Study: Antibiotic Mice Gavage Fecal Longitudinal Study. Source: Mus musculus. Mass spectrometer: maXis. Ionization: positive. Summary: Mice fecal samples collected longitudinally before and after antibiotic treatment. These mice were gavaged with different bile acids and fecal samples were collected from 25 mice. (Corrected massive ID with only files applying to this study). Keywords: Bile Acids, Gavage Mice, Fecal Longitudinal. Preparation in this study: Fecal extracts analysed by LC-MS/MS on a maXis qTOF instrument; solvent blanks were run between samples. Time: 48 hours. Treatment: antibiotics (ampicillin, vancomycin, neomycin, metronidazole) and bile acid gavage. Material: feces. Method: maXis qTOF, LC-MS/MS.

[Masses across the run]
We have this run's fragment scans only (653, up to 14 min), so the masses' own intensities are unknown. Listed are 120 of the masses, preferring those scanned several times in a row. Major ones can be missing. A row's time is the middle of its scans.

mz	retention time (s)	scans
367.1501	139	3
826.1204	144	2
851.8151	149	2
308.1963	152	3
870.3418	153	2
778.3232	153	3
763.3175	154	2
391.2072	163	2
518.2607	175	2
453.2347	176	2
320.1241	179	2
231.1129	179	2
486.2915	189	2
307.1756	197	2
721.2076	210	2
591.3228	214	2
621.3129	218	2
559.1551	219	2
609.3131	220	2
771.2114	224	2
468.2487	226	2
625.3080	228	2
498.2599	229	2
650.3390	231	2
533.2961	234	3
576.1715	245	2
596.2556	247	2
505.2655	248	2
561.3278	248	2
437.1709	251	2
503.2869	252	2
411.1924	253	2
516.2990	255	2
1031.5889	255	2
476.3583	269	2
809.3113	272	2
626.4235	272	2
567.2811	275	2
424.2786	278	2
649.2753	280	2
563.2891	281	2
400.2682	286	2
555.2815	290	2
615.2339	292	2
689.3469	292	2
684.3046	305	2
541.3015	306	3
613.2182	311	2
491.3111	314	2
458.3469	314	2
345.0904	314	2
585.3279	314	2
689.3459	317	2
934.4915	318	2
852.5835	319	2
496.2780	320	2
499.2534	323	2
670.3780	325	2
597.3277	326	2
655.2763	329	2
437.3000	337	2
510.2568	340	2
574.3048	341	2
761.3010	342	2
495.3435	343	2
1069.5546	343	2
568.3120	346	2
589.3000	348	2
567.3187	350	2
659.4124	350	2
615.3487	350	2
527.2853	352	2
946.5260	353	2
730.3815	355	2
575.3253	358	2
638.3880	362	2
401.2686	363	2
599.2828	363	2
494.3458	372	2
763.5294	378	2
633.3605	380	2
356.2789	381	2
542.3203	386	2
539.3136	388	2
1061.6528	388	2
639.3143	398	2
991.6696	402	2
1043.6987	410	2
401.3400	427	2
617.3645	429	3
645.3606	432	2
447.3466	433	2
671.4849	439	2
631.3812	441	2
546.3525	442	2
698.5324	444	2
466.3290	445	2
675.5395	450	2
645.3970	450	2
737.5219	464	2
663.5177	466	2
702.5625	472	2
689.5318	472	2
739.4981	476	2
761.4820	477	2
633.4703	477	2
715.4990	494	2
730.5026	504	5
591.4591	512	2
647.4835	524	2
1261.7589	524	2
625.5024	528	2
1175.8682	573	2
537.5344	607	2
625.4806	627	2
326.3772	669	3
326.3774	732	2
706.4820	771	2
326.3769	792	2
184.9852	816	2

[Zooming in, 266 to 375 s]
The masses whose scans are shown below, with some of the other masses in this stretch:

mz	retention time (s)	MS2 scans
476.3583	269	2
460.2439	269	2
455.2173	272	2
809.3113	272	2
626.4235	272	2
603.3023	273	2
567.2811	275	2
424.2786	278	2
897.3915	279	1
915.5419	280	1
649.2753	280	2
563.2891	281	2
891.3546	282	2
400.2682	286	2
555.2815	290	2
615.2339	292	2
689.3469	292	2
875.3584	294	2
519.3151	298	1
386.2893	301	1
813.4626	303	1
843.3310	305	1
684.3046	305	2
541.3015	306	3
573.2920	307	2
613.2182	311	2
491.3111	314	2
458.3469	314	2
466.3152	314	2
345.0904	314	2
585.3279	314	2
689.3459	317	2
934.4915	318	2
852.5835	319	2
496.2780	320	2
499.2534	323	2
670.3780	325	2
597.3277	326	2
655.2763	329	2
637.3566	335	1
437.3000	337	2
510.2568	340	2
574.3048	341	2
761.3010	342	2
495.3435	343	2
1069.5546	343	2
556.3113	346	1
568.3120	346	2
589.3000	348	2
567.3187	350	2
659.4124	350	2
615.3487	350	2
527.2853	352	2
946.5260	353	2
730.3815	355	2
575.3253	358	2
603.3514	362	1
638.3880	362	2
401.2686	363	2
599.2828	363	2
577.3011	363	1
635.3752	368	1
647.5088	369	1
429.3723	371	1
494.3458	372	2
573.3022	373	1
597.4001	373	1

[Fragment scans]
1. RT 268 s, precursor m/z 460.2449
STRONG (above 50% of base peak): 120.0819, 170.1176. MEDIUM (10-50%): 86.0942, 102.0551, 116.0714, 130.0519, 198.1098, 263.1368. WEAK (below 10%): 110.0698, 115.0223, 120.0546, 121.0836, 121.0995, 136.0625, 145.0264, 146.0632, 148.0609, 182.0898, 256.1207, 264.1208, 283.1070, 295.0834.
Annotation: Ion C24H34N3O6+, likely [M+H]+ of C24H33N3O6; structure open. Confidence 0.77. Class: Carboxylic acids and derivatives. A better scan would help confirm this.
Peak formulas, by exact mass: m/z 283.1070 C16H15N2O3+; m/z 170.1176 C9H16NO2+; m/z 148.0609 C5H10NO4+; m/z 130.0519 C8H6N2+•; m/z 120.0546 C6H6N3+; m/z 116.0714 C5H10NO2+; m/z 102.0551 C4H8NO2+

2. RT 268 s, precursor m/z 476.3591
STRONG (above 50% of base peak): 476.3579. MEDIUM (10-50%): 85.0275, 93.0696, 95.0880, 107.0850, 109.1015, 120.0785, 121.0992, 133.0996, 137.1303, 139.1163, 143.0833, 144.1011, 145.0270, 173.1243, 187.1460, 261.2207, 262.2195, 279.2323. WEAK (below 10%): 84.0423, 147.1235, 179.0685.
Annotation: Tentative composition C25H50NO7+. A better scan would help confirm this.

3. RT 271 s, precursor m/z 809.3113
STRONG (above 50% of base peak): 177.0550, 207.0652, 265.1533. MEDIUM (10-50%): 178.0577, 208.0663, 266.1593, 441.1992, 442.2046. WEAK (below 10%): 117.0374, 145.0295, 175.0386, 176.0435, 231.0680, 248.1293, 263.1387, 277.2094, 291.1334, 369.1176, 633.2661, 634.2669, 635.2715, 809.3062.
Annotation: Tentative composition C41H49N2O15+. Confidence 0.85.
Peak formulas, by exact mass: m/z 809.3062 C41H49N2O15+ precursor; m/z 441.1992 C21H31NO9+•; m/z 369.1176 C17H21O9+; m/z 291.1334 C15H19N2O4+; m/z 265.1533 C14H21N2O3+; m/z 263.1387 C14H19N2O3+; m/z 207.0652 C11H11O4+; m/z 177.0550 C10H9O3+; m/z 175.0386 C10H7O3+

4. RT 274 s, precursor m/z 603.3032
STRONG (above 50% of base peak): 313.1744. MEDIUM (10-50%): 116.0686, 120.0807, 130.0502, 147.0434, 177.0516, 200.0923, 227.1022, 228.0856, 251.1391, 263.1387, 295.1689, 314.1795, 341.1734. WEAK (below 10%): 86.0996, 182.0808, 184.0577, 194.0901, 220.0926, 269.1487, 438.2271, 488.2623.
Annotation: Ion C30H43N4O9+, likely [M+H]+ of C30H42N4O9; structure open. A better scan would help confirm this. Confidence 0.85.
Peak formulas, by exact mass: m/z 438.2271 C26H32NO5+; m/z 341.1734 C21H25O4+; m/z 313.1744 C15H25N2O5+; m/z 295.1689 C20H23O2+; m/z 269.1487 C13H21N2O4+; m/z 263.1387 C14H19N2O3+; m/z 251.1391 C13H19N2O3+; m/z 228.0856 C10H14NO5+; m/z 227.1022 C10H15N2O4+; m/z 220.0926 C7H14N3O5+; m/z 200.0923 C9H14NO4+; m/z 182.0808 C9H12NO3+; m/z 147.0434 C9H7O2+; m/z 130.0502 C5H8NO3+; m/z 120.0807 C8H10N+

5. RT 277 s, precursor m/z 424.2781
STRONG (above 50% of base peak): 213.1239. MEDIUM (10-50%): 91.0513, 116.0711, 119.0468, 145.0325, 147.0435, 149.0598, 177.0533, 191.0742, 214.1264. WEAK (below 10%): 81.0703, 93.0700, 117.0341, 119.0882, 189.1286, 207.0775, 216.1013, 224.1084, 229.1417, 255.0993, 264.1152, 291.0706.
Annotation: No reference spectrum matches. No confident formula. Small ions: 116.0711 C5H10NO2+, 93.0700 C7H9+, 81.0703 C6H9+.

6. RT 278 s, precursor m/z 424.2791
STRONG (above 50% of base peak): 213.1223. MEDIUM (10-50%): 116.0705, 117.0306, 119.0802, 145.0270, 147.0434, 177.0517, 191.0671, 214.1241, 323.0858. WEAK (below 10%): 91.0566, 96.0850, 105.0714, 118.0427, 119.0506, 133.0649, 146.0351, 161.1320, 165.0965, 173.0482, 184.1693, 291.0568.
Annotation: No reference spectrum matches. No confident formula. Small ions: 161.1320 C12H17+, 116.0705 C5H10NO2+.

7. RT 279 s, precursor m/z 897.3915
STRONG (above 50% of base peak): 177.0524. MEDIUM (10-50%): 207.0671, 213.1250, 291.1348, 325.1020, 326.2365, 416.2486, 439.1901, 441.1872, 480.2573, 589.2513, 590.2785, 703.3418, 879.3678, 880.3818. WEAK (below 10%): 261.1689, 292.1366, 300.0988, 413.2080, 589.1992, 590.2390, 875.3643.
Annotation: Tentative composition C48H57N4O13+. This ion alone may not settle the call. Confidence 0.65.
Peak formulas, by exact mass: m/z 703.3418 C36H51N2O12+; m/z 590.2390 C33H36NO9+; m/z 441.1872 C20H29N2O9+; m/z 416.2486 C17H38NO10+; m/z 413.2080 C23H29N2O5+; m/z 291.1348 C15H19N2O4+; m/z 261.1689 C13H25O5+; m/z 213.1250 C13H15N3+•; m/z 207.0671 C12H7N4+; m/z 177.0524 C8H7N3O2+•

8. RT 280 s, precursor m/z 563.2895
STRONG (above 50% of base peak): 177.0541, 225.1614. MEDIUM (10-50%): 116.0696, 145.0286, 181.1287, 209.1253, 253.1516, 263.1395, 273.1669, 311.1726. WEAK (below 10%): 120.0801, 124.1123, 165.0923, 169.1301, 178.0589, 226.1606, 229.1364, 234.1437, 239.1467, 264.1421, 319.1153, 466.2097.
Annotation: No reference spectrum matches. No confident formula. Small ions: 124.1123 C8H14N+, 120.0801 C8H10N+.

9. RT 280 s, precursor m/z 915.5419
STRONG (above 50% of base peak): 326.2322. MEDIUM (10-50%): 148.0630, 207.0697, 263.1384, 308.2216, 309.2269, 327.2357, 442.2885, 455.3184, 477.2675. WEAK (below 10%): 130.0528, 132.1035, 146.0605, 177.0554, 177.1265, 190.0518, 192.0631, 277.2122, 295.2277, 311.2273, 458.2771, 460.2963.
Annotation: Tentative composition C46H79N2O16+. This ion alone may not settle the call. Confidence 0.65.
Peak formulas, by exact mass: m/z 477.2675 C23H41O10+; m/z 455.3184 C32H41NO+•; m/z 326.2322 C18H32NO4+; m/z 308.2216 C18H30NO3+; m/z 295.2277 C18H31O3+; m/z 277.2122 C13H29N2O4+; m/z 263.1384 C14H19N2O3+; m/z 177.1265 C12H17O+; m/z 177.0554 C10H9O3+; m/z 148.0630 C8H8N2O+•; m/z 146.0605 C9H8NO+

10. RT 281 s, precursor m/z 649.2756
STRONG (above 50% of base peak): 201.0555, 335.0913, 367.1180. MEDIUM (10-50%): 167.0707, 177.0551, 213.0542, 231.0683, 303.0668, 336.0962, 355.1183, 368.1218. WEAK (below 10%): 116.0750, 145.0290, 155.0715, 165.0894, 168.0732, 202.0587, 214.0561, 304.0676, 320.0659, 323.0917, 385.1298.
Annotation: Ion C35H41N2O10+, likely [M+H]+ of C35H40N2O10; structure open. Confidence 0.84.
Peak formulas, by exact mass: m/z 367.1180 C21H19O6+; m/z 355.1183 C20H19O6+; m/z 335.0913 C20H15O5+; m/z 323.0917 C19H15O5+; m/z 231.0683 C16H9NO+•; m/z 213.0542 C13H9O3+; m/z 177.0551 C10H9O3+; m/z 167.0707 C9H11O3+; m/z 145.0290 C9H5O2+
Ranked candidates for C35H40N2O10 [M+H]+: 10% COc1cc(C=CC(=O)NCCCCNC(=O)C=Cc2cc(OC)c3c(c2)C(CO)C(c2cc(OC)c(O)c(OC)c2)O3)ccc1O (in silico); 90% not listed

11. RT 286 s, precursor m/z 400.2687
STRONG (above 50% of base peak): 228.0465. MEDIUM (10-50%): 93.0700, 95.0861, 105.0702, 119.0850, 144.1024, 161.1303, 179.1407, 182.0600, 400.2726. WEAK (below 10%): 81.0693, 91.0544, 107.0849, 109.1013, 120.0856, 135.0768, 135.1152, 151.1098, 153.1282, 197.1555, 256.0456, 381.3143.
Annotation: Tentative composition C21H38NO6+. Some main peaks are unassigned, so the spectrum may be mixed.

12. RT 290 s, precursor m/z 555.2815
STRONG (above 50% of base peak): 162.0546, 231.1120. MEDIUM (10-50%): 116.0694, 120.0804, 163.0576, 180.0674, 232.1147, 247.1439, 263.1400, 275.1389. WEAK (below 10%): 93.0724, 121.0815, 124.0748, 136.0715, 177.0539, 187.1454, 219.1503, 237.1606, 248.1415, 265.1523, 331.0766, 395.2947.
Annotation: Ion C29H39N4O7+, likely [M+H]+ of C29H38N4O7; structure open. Confidence 0.84.
Peak formulas, by exact mass: m/z 275.1389 C15H19N2O3+; m/z 247.1439 C14H19N2O2+; m/z 237.1606 C13H21N2O2+; m/z 231.1120 C13H15N2O2+; m/z 180.0674 C12H8N2+•; m/z 177.0539 C10H9O3+; m/z 162.0546 C9H8NO2+; m/z 120.0804 C8H10N+
Ranked candidates for C29H38N4O7 [M+H]+: 14% CC(C)CC(N)C(=O)NC(C(=O)NC(Cc1ccccc1)C(=O)N1CCCC1C(=O)O)C(O)c1ccc(O)cc1 (in silico); 3% CC(C)CC(NC(=O)C(N)C(O)c1ccc(O)cc1)C(=O)NC(Cc1ccccc1)C(=O)N1CCCC1C(=O)O (in silico); 83% not listed

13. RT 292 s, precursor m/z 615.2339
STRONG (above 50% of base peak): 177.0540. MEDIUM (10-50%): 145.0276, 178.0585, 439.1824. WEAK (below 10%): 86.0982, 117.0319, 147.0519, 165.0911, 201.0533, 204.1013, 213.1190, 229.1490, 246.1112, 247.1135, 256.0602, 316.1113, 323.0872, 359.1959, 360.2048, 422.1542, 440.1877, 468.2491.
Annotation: Tentative composition C34H35N2O9+. Confidence 0.66.
Peak formulas, by exact mass: m/z 359.1959 C20H27N2O4+; m/z 177.0540 C10H9O3+; m/z 165.0911 C10H13O2+; m/z 145.0276 C9H5O2+

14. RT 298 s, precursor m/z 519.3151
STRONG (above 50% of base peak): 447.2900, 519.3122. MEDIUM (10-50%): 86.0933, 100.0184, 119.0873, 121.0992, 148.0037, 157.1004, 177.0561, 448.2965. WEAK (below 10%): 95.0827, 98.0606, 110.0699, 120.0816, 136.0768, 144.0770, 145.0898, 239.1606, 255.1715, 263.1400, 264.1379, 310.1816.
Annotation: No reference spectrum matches. No confident formula. Small ions: 157.1004 C12H13+, 98.0606 C5H8NO+.

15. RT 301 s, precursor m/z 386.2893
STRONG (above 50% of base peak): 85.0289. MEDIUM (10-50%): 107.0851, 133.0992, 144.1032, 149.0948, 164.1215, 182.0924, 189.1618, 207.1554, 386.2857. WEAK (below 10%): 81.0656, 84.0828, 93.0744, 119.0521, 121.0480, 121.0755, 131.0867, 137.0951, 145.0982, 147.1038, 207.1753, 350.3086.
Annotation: Lipid: CAR 14:1;O (C21H39NO5, [M+H]+). The places of the oxygens and of any double bond are not determined.
Peak formulas, by exact mass: m/z 386.2857 C21H40NO5+ precursor; m/z 137.0951 C9H13O+; m/z 107.0851 C8H11+; m/z 85.0289 C4H5O2+

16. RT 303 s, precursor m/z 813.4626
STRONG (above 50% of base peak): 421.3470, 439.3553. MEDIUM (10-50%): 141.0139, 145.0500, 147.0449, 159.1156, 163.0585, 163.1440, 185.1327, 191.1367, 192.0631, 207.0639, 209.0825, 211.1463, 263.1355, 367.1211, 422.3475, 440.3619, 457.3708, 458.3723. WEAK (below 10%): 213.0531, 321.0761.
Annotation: Ion formula C42H69O15+; adduct and structure open. A better scan would help confirm this.

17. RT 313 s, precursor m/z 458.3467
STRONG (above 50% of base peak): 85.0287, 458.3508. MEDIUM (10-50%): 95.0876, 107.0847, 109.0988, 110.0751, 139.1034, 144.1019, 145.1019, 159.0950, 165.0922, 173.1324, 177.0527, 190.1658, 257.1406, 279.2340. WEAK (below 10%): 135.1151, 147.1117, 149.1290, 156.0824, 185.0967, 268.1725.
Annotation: Level 3: CAR 18:1;O2 | C25H47NO6 | [M+H]+.
Peak formulas, by exact mass: m/z 458.3508 C25H48NO6+ precursor; m/z 185.0967 C13H13O+; m/z 173.1324 C13H17+; m/z 145.1019 C11H13+; m/z 144.1019 C7H14NO2+; m/z 107.0847 C8H11+; m/z 85.0287 C4H5O2+

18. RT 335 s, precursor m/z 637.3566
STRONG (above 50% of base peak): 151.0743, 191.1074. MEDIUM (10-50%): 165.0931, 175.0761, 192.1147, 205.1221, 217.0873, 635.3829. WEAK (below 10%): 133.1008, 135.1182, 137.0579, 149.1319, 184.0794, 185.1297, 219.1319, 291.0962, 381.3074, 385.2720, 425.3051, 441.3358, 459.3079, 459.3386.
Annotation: Tentative composition C34H53O11+. This ion alone may not settle the call. Confidence 0.67.
Peak formulas, by exact mass: m/z 441.3358 C29H45O3+; m/z 425.3051 C28H41O3+; m/z 385.2720 C25H37O3+; m/z 205.1221 C13H17O2+; m/z 192.1147 C12H16O2+•; m/z 191.1074 C12H15O2+; m/z 175.0761 C11H11O2+; m/z 151.0743 C9H11O2+; m/z 149.1319 C11H17+; m/z 133.1008 C10H13+

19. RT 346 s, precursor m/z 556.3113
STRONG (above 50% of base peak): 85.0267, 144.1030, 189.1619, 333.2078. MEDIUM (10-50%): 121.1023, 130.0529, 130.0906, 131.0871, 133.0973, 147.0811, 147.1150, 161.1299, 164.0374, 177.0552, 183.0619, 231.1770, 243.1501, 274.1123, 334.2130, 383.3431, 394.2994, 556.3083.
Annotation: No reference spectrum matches. No confident formula. Small ions: 133.0973 C5H13N2O2+.

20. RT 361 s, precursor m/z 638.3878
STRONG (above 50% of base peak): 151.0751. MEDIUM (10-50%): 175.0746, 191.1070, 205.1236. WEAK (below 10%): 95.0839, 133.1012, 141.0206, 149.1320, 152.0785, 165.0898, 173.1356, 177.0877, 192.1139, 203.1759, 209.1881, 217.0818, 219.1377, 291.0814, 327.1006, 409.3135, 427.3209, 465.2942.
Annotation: Ion C34H56NO10+, likely [M+NH4]+ of C34H52O10; structure open. Confidence 0.95. Class: Prenol lipids.
Peak formulas, by exact mass: m/z 427.3209 C28H43O3+; m/z 327.1006 C22H15O3+; m/z 219.1377 C14H19O2+; m/z 191.1070 C12H15O2+; m/z 175.0746 C11H11O2+; m/z 151.0751 C9H11O2+; m/z 149.1320 C11H17+; m/z 133.1012 C10H13+

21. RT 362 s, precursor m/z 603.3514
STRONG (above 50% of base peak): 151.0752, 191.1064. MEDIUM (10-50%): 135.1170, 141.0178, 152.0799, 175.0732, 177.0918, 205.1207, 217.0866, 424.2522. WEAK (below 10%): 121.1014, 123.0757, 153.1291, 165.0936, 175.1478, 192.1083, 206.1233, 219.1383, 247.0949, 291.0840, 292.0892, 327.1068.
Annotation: Appears at about the same time as scan 20, and the two masses fit one molecule, C34H52O10, as [M+NH4]+ there and [M+H-H2O]+ here. The ion is then C34H51O9+.
Peak formulas, by exact mass: m/z 327.1068 C15H19O8+; m/z 219.1383 C14H19O2+; m/z 217.0866 C13H13O3+; m/z 191.1064 C12H15O2+; m/z 177.0918 C11H13O2+; m/z 175.1478 C13H19+; m/z 151.0752 C9H11O2+; m/z 141.0178 C6H5O4+; m/z 135.1170 C10H15+; m/z 121.1014 C9H13+

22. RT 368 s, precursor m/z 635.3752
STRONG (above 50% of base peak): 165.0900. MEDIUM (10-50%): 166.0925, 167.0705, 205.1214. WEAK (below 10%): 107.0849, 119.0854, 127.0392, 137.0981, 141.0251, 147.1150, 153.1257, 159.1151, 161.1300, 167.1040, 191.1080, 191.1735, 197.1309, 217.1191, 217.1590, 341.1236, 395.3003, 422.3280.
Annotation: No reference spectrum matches. No confident formula. Small ions: 167.0705 C9H11O3+, 127.0392 C6H7O3+, 119.0854 C9H11+, 107.0849 C8H11+.

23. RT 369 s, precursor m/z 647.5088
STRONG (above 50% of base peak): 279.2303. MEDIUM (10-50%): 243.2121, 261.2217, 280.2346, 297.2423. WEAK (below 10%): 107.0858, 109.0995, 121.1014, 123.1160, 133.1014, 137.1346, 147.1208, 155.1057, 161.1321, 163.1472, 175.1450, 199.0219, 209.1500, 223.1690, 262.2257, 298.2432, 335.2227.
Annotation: Tentative composition C36H71O9+.

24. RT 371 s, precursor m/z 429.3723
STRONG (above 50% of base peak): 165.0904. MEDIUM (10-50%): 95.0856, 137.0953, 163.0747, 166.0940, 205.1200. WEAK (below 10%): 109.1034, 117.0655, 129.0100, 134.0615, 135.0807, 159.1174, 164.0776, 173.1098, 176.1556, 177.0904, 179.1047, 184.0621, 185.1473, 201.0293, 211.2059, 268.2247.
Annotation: Ion C29H49O2+, likely [M+H]+ of C29H48O2; structure open. Confidence 0.79. Class: Prenol lipids.
Peak formulas, by exact mass: m/z 211.2059 C14H27O+; m/z 177.0904 C11H13O2+; m/z 165.0904 C10H13O2+; m/z 163.0747 C10H11O2+; m/z 137.0953 C9H13O+; m/z 135.0807 C9H11O+; m/z 95.0856 C7H11+
Ranked candidates for C29H48O2 [M+H]+: 19% Cc1c(C)c2c(c(C)c1O)CCC(C)(C=CCC(C)CCCC(C)CCCC(C)C)O2; 5% Cc1c(C)c2c(c(C)c1O)CCC(C)(CCCC(C)CCCC(C)CCC1CC1C)O2; 4% C=C(C)C(CCC(C)CCCC(C)C)CCC1(C)CCc2c(C)c(O)c(C)c(C)c2O1; 3% CCCCCCCCCCCCCC=CCC1(C)CCc2c(C)c(O)c(C)c(C)c2O1; 69% not listed

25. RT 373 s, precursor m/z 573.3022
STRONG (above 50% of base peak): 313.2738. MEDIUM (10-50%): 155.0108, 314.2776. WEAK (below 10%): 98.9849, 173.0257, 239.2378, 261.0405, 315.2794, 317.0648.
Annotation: Likely the lipid LPI 16:0 (C25H49O12P, [M+H]+). Confidence 0.90.
Peak formulas, by exact mass: m/z 313.2738 C19H37O3+; m/z 155.0108 C3H8O5P+; m/z 98.9849 H4O4P+

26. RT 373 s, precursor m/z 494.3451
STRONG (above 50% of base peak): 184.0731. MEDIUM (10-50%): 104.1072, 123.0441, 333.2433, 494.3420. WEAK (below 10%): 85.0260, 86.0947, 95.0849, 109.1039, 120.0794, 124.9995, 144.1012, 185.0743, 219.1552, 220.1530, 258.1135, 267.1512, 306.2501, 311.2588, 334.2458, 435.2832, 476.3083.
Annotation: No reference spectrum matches. No confident formula. Small ions: 123.0441 C7H7O2+, 104.1072 C5H14NO+. Possible markers: 104.1072 (choline).

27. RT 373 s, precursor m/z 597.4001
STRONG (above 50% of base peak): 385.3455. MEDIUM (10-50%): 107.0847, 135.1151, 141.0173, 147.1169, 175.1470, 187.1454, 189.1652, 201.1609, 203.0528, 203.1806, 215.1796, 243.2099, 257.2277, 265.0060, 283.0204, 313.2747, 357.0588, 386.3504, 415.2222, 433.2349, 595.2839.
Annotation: Tentative composition C33H57O9+. A better scan would help confirm this.

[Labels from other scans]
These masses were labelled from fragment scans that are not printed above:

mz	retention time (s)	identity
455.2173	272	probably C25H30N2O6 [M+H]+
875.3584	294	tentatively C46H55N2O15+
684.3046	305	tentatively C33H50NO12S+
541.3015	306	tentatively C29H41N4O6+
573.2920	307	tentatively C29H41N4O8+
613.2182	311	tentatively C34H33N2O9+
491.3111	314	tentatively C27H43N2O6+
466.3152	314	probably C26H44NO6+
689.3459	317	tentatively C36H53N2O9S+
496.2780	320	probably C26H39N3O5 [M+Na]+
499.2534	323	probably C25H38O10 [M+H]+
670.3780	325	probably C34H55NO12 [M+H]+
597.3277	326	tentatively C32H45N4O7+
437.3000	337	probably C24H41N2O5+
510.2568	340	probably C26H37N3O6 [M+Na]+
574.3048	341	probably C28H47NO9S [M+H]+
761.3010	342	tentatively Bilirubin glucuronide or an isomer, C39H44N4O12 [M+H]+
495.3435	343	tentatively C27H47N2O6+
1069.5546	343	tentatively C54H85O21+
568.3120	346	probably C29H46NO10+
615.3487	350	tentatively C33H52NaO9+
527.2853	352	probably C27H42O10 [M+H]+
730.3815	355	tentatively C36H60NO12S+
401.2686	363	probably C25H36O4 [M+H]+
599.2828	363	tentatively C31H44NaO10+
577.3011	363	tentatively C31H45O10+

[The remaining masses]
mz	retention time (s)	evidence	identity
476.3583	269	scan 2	tentatively C25H50NO7+
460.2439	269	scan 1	probably C24H33N3O6 [M+H]+
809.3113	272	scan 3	tentatively C41H49N2O15+
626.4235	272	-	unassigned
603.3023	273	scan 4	probably C30H42N4O9 [M+H]+
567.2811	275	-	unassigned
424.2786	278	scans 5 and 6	unassigned
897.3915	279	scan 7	tentatively C48H57N4O13+
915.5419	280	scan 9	tentatively C46H79N2O16+
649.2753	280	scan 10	probably C35H40N2O10 [M+H]+
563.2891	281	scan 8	unassigned
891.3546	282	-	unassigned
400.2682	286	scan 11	tentatively C21H38NO6+ (the spectrum may be mixed)
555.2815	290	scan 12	probably C29H38N4O7 [M+H]+
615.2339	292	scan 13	tentatively C34H35N2O9+
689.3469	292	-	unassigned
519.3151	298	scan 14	unassigned
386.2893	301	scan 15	CAR 14:1;O, C21H39NO5 [M+H]+
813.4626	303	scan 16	probably C42H69O15+
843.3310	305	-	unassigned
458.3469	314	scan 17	CAR 18:1;O2, C25H47NO6 [M+H]+
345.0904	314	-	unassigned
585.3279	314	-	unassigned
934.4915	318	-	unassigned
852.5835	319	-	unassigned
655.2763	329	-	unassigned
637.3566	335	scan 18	tentatively C34H53O11+
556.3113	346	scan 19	unassigned
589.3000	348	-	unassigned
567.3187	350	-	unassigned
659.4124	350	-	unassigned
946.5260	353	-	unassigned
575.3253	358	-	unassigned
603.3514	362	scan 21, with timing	probably [M+H-H2O]+ of the molecule that gives 638.3880 (C34H52O10)
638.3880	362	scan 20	probably C34H52O10 [M+NH4]+
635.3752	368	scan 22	unassigned
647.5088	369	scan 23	tentatively C36H71O9+
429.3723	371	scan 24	probably C29H48O2 [M+H]+
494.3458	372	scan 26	unassigned
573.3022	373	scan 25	likely LPI 16:0, C25H49O12P [M+H]+
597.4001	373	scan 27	tentatively C33H57O9+

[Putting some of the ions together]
- At 362 s, 2 masses probably come from one molecule, C34H52O10: 638.3880 [M+NH4]+ and 603.3514 [M+H-H2O]+.